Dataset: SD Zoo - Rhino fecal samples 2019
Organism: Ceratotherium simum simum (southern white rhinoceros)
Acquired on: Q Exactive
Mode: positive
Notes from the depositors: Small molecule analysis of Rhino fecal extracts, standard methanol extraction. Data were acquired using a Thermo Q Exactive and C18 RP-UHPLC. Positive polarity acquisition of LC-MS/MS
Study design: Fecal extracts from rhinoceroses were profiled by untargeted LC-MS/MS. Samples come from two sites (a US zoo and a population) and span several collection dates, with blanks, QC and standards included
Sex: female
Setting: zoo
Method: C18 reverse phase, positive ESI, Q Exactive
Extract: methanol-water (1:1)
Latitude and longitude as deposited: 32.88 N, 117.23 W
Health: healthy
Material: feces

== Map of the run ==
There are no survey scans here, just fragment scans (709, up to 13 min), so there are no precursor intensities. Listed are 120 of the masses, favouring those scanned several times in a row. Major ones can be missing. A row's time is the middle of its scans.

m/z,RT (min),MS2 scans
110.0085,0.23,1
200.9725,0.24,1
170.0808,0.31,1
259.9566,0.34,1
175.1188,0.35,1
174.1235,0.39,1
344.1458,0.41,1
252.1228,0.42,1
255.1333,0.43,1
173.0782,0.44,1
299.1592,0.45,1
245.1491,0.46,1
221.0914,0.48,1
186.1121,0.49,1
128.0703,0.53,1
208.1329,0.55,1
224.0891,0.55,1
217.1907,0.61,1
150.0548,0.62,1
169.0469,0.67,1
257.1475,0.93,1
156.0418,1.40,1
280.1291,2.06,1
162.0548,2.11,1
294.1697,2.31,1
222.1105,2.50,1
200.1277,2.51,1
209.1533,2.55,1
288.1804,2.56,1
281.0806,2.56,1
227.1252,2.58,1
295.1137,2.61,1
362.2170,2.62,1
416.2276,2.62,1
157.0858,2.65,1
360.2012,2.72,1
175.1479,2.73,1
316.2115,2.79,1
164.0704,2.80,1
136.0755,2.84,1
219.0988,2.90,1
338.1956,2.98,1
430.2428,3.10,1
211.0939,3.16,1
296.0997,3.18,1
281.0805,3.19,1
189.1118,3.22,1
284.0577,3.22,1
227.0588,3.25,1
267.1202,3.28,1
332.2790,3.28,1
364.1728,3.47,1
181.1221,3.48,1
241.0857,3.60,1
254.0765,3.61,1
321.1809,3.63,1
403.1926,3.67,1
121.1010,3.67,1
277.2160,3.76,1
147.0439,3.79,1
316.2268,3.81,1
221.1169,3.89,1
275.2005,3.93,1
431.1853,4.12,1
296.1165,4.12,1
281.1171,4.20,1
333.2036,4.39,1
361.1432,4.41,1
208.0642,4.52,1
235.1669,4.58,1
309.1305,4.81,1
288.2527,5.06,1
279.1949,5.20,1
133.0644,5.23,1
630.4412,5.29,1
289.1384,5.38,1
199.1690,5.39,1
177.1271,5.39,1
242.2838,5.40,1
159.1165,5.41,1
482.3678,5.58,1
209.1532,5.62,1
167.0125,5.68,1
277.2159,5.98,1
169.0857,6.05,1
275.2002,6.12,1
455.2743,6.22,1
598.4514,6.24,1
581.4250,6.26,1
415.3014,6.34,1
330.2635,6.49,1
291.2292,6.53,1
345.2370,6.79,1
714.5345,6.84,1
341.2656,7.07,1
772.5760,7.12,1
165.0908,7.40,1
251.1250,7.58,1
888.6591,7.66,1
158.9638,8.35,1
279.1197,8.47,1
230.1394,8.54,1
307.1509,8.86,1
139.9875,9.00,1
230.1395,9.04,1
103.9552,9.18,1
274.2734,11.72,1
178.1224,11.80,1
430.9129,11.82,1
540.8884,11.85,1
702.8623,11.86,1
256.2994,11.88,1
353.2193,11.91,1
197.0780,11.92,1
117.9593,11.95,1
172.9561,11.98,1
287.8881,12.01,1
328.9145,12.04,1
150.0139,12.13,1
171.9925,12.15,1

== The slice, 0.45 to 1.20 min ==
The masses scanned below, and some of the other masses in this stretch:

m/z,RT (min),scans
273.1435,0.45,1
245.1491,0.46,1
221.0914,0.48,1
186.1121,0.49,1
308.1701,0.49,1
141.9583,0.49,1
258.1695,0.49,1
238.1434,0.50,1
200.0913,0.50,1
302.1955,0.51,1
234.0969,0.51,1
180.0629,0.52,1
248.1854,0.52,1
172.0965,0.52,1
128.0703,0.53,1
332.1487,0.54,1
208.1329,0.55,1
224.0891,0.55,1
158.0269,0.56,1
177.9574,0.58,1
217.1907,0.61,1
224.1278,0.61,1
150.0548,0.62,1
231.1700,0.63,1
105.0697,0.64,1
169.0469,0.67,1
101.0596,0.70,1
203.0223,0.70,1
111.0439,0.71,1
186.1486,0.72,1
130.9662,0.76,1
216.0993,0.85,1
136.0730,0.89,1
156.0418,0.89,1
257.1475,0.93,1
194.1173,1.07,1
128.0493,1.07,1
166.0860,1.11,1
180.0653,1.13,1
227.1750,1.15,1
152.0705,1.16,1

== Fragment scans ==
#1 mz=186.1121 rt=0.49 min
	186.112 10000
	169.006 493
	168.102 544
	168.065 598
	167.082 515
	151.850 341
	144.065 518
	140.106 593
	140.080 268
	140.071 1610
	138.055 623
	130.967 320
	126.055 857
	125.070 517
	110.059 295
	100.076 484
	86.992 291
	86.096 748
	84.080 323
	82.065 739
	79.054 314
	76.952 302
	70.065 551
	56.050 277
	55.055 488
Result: The ion is C9H16NO3+.
Fragment ions:
55.055: C4H7+ loss of C5H9NO3
56.050: C3H6N+ loss of C6H10O3
70.065: C4H8N+ loss of C5H8O3
79.054: C6H7+ loss of C3H9NO3
82.065: C5H8N+ loss of C4H8O3
84.080: C5H10N+ loss of C4H6O3
86.096: C5H12N+ loss of C4H4O3
100.076: C5H10NO+ loss of C4H6O2
110.059: C6H8NO+ loss of C3H8O2
126.055: C6H8NO2+ loss of C3H8O
138.055: C7H8NO2+
140.071: C7H10NO2+ loss of C2H6O
140.106: C8H14NO+ loss of CH2O2
144.065: C6H10NO3+ loss of C3H6
168.102: C9H14NO2+ loss of H2O
186.112: C9H16NO3+ (precursor)

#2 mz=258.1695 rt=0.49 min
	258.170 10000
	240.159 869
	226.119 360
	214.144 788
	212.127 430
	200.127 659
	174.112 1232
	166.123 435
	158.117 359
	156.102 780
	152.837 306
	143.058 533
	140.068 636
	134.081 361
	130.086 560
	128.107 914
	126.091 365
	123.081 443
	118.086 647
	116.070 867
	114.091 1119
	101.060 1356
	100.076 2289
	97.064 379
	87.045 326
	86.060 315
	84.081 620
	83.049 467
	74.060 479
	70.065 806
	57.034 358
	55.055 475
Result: The ion is C13H24NO4+.
Fragment ions:
55.055: C4H7+
57.034: C3H5O+
70.065: C4H8N+ loss of C9H16O4
74.060: C3H8NO+ loss of C10H16O3
83.049: C5H7O+ loss of C8H17NO3
84.081: C5H10N+ loss of C8H14O4
86.060: C4H8NO+ loss of C9H16O3
87.045: C4H7O2+ loss of C9H17NO2
97.064: C6H9O+ loss of C7H15NO3
100.076: C5H10NO+ loss of C8H14O3
101.060: C5H9O2+ loss of C8H15NO2
114.091: C6H12NO+ loss of C7H12O3
116.070: C5H10NO2+ loss of C8H14O2
118.086: C5H12NO2+ loss of C8H12O2
123.081: C8H11O+ loss of C5H13NO3
126.091: C7H12NO+ loss of C6H12O3
128.107: C7H14NO+ loss of C6H10O3
130.086: C6H12NO2+ loss of C7H12O2
134.081: C5H12NO3+ loss of C8H12O
156.102: C8H14NO2+ loss of C5H10O2
158.117: C8H16NO2+ loss of C5H8O2
166.123: C10H16NO+ loss of C3H8O3
174.112: C8H16NO3+ loss of C5H8O
200.127: C10H18NO3+ loss of C3H6O
212.127: C11H18NO3+ loss of C2H6O
214.144: C11H20NO3+ loss of C2H4O
226.119: C12H18O4+•
240.159: C13H22NO3+ loss of H2O
258.170: C13H24NO4+ (precursor)

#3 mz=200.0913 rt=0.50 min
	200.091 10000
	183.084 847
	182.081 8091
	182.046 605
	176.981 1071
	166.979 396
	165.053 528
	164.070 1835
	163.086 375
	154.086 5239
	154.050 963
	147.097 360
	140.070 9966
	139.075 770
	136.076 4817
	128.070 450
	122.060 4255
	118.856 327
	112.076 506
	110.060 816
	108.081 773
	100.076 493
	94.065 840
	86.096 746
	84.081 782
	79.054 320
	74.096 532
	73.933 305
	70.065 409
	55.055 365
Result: The ion is C9H14NO4+.
Fragment ions:
70.065: C4H8N+ loss of C5H6O4
84.081: C5H10N+ loss of C4H4O4
86.096: C5H12N+ loss of C4H2O4
94.065: C6H8N+ loss of C3H6O4
100.076: C5H10NO+ loss of C4H4O3
108.081: C7H10N+ loss of C2H4O4
110.060: C6H8NO+ loss of C3H6O3
112.076: C6H10NO+ loss of C3H4O3
122.060: C7H8NO+ loss of C2H6O3
128.070: C6H10NO2+ loss of C3H4O2
136.076: C8H10NO+ loss of CH2O2 + H2O
139.075: C8H11O2+ loss of CH3NO2
140.070: C7H10NO2+ loss of C2H4O2
154.050: C7H8NO3+ loss of C2H6O
154.086: C8H12NO2+ loss of CH2O2
164.070: C9H10NO2+ loss of 2 H2O
182.081: C9H12NO3+ loss of H2O
200.091: C9H14NO4+ (precursor)

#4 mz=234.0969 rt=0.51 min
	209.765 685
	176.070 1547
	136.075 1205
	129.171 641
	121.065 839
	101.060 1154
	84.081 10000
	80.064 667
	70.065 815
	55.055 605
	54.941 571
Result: Best ion formula, uncertain: C9H16NO6+.
Fragment ions:
55.055: C4H7+ loss of C5H9NO6
70.065: C4H8N+ loss of C5H8O6
84.081: C5H10N+ loss of C4H6O6
101.060: C5H9O2+ loss of C4H7NO4
121.065: C8H9O+
136.075: C8H10NO+

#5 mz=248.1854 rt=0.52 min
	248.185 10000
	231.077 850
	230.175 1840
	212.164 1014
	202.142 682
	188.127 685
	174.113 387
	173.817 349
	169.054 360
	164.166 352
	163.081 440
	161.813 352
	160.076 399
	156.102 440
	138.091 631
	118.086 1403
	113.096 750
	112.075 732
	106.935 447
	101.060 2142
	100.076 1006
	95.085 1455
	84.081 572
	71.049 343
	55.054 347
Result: The ion is C12H26NO4+.
Fragment ions:
55.054: C4H7+ loss of C8H19NO4
71.049: C4H7O+ loss of C8H19NO3
84.081: C5H10N+ loss of C7H16O4
95.085: C7H11+
100.076: C5H10NO+ loss of C7H16O3
101.060: C5H9O2+ loss of C7H17NO2
112.075: C6H10NO+
113.096: C7H13O+ loss of C5H13NO3
118.086: C5H12NO2+ loss of C7H14O2
174.113: C8H16NO3+ loss of C4H10O
212.164: C12H22NO2+ loss of 2 H2O
230.175: C12H24NO3+ loss of H2O
248.185: C12H26NO4+ (precursor)

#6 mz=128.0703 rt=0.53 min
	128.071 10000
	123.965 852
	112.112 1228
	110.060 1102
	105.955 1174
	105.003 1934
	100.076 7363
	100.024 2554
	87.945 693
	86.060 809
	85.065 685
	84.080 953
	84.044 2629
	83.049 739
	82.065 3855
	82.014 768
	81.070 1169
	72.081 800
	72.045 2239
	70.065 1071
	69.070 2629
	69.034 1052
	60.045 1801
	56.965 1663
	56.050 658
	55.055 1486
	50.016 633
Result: The ion is C6H10NO2+.
Fragment ions:
55.055: C4H7+ loss of C2H3NO2
56.050: C3H6N+ loss of C3H4O2
60.045: C2H6NO+ loss of C4H4O
69.034: C4H5O+ loss of C2H5NO
69.070: C5H9+ loss of CHNO2
70.065: C4H8N+ loss of C2H2O2
72.045: C3H6NO+ loss of C3H4O
72.081: C4H10N+ loss of C2O2
82.065: C5H8N+ loss of CH2O2
83.049: C5H7O+ loss of CH3NO
84.044: C4H6NO+ loss of C2H4O
84.080: C5H10N+ loss of CO2
85.065: C5H9O+ loss of HNCO
86.060: C4H8NO+ loss of C2H2O
100.076: C5H10NO+ loss of CO
110.060: C6H8NO+ loss of H2O
128.071: C6H10NO2+ (precursor)

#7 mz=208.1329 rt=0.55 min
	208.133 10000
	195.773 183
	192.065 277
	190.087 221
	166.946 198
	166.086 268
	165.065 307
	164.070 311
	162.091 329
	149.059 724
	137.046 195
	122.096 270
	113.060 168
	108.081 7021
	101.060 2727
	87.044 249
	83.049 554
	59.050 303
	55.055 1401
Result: The ion is C12H18NO2+.
Fragment ions:
55.055: C4H7+ loss of C8H11NO2
59.050: C3H7O+ loss of C9H11NO
83.049: C5H7O+ loss of C7H11NO
101.060: C5H9O2+ loss of C7H9N
108.081: C7H10N+ loss of C5H8O2
149.059: C9H9O2+ loss of C3H9N
162.091: C10H12NO+ loss of C2H6O
164.070: C9H10NO2+ loss of C3H8
208.133: C12H18NO2+ (precursor)

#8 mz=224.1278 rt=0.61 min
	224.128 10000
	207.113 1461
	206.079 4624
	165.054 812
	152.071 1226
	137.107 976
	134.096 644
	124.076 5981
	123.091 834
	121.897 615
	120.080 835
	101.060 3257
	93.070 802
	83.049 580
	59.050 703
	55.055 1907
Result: The ion is C12H18NO3+.
Fragment ions:
55.055: C4H7+ loss of C8H11NO3
59.050: C3H7O+ loss of C9H11NO2
83.049: C5H7O+ loss of C7H11NO2
93.070: C7H9+ loss of C5H9NO3
101.060: C5H9O2+ loss of C7H9NO
120.080: C8H10N+ loss of C4H8O3
124.076: C7H10NO+ loss of C5H8O2
134.096: C9H12N+ loss of C3H6O3
152.071: C8H10NO2+ loss of C4H8O
165.054: C9H9O3+ loss of C3H9N
224.128: C12H18NO3+ (precursor)

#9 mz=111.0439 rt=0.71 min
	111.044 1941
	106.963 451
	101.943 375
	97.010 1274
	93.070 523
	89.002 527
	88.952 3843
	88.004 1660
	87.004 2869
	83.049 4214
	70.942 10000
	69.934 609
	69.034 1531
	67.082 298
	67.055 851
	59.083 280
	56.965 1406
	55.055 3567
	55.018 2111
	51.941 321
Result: The ion is C6H7O2+.

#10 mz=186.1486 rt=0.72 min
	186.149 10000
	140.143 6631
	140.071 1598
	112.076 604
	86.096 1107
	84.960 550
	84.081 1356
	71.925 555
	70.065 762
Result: Ion C10H20NO2+, likely [M+H]+ of C10H19NO2; structure open.
Fragment ions:
70.065: C4H8N+ loss of C6H12O2
84.081: C5H10N+ loss of C5H10O2
86.096: C5H12N+ loss of C5H8O2
112.076: C6H10NO+ loss of C4H10O
140.143: C9H18N+ loss of CH2O2
186.149: C10H20NO2+ (precursor)

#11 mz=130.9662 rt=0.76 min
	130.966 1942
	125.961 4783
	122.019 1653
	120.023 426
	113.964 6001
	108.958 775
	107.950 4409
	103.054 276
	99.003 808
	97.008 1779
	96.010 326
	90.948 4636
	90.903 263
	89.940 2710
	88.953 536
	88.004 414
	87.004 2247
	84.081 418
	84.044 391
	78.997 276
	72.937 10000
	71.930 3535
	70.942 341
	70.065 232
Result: Probably not a sample metabolite as such: iron adduct ion, FeC2H5NO2+.

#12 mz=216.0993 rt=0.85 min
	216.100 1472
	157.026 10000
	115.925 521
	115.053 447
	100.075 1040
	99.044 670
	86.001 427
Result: Best ion formula, uncertain: C11H15NNaO2+.
Fragment ions:
99.044: C5H7O2+ loss of C6H8NNa
100.075: C5H10NO+ loss of C6H5NaO
157.026: C8H6NaO2+ loss of C3H9N
216.100: C11H15NNaO2+ (precursor)

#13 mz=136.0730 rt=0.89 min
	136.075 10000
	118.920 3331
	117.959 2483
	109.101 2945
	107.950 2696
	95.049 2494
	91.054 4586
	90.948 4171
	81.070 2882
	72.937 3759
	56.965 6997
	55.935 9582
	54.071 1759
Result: Reads as inorganic or metal-containing ion.

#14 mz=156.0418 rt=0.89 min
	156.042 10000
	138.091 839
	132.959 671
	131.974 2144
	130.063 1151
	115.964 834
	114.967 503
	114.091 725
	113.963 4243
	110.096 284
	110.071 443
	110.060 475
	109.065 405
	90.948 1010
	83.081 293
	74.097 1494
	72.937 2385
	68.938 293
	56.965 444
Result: The ion is C8H7NNaO+. Another ion of the same compound would help confirm this. Some main peaks are unassigned, so the spectrum may be mixed.

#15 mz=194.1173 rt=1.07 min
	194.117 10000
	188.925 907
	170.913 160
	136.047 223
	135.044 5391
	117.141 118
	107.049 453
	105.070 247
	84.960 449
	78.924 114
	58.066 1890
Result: Tentatively (4-carboxyphenyl)methyl-trimethylazanium, C[N+](C)(C)Cc1ccc(C(=O)O)cc1 (C11H16NO2, [M]+).
Candidates for C11H16NO2 [M]+, with the chance of each:
(4-carboxyphenyl)methyl-trimethylazanium, C[N+](C)(C)Cc1ccc(C(=O)O)cc1 (0.56)
(3-carboxyphenyl)methyl-trimethylazanium, C[N+](C)(C)Cc1cccc(C(=O)O)c1 (0.06)
none of these (0.38)
Fragment ions:
58.066: C3H8N+ loss of C8H8O2
105.070: C8H9+ loss of C3H7NO2
107.049: C7H7O+ loss of C4H9NO
135.044: C8H7O2+ loss of C3H9N
194.117: C11H16NO2+ (precursor)

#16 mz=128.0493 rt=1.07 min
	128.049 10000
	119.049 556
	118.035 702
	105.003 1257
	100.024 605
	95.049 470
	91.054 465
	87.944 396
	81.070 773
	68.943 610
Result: Best ion formula, uncertain: C9H6N+. Another ion of the same compound would help confirm this.

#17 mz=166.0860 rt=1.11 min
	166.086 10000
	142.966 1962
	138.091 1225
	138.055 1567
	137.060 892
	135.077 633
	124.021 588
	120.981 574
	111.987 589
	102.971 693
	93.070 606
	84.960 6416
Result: Ion C9H12NO2+, likely [M+H]+ of C9H11NO2; structure open.

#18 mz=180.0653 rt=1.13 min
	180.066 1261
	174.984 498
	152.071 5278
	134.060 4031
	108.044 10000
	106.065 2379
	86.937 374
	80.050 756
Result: The ion is C9H10NO3+.
Candidates, with the chance of each:
2-[2-formyl-5-(hydroxymethyl)pyrrol-1-yl]propanoic acid, CC(C(=O)O)n1c(C=O)ccc1CO as [M+H-H2O]+ (in silico) (0.17)
CC1C(=O)OCc2ccc(C=O)n21 as [M+H]+ (0.04)
none of these (0.79)
Fragment ions:
80.050: C5H6N+ loss of C4H4O3
106.065: C7H8N+ loss of C2H2O3
108.044: C6H6NO+ loss of C3H4O2
134.060: C8H8NO+ loss of CH2O2
152.071: C8H10NO2+ loss of CO
180.066: C9H10NO3+ (precursor)

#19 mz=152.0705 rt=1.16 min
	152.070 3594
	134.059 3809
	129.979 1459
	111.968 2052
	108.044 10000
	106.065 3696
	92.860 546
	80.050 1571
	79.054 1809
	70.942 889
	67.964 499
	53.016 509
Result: The ion is C8H10NO2+. May be an in-source fragment.
Fragment ions:
79.054: C6H7+ loss of C2H3NO2
80.050: C5H6N+ loss of C3H4O2
106.065: C7H8N+ loss of CH2O2
108.044: C6H6NO+ loss of C2H4O
134.059: C8H8NO+ loss of H2O
152.070: C8H10NO2+ (precursor)

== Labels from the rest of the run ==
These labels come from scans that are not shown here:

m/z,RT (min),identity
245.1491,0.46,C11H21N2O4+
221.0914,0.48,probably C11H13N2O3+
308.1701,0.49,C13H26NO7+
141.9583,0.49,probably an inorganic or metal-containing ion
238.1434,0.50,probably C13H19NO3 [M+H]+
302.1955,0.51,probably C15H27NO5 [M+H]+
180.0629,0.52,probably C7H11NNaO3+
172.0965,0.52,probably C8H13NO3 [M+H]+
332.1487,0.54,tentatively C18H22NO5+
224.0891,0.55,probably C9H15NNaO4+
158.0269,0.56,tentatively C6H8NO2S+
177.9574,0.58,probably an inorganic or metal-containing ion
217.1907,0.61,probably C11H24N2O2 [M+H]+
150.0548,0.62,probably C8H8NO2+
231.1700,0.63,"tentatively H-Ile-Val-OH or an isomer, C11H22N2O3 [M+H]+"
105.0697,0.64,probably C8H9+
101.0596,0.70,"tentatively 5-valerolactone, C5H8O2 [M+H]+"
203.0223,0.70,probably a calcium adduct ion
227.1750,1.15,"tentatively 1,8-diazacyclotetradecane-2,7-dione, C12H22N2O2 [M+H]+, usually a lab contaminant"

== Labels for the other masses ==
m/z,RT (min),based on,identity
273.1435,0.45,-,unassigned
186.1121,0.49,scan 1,C9H16NO3+
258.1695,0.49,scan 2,C13H24NO4+
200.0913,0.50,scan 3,C9H14NO4+
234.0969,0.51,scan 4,tentatively C9H16NO6+
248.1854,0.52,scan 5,C12H26NO4+
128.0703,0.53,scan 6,C6H10NO2+
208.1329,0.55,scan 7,C12H18NO2+
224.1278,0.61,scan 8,C12H18NO3+
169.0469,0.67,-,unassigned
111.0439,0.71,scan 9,probably C6H7O2+
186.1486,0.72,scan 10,probably C10H19NO2 [M+H]+
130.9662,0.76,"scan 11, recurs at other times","probably an iron adduct ion (perhaps background, or a peak's tail)"
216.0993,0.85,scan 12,tentatively C11H15NNaO2+
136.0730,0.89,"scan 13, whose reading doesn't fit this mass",unassigned
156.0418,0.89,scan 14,probably C8H7NNaO+ (the spectrum may be mixed)
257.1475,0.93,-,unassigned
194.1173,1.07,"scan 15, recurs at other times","tentatively (4-carboxyphenyl)methyl-trimethylazanium, C11H16NO2 [M]+, usually a lab contaminant (perhaps background, or a peak's tail)"
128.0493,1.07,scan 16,tentatively C9H6N+
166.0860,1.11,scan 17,probably C9H11NO2 [M+H]+
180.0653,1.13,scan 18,C9H10NO3+
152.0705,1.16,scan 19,C8H10NO2+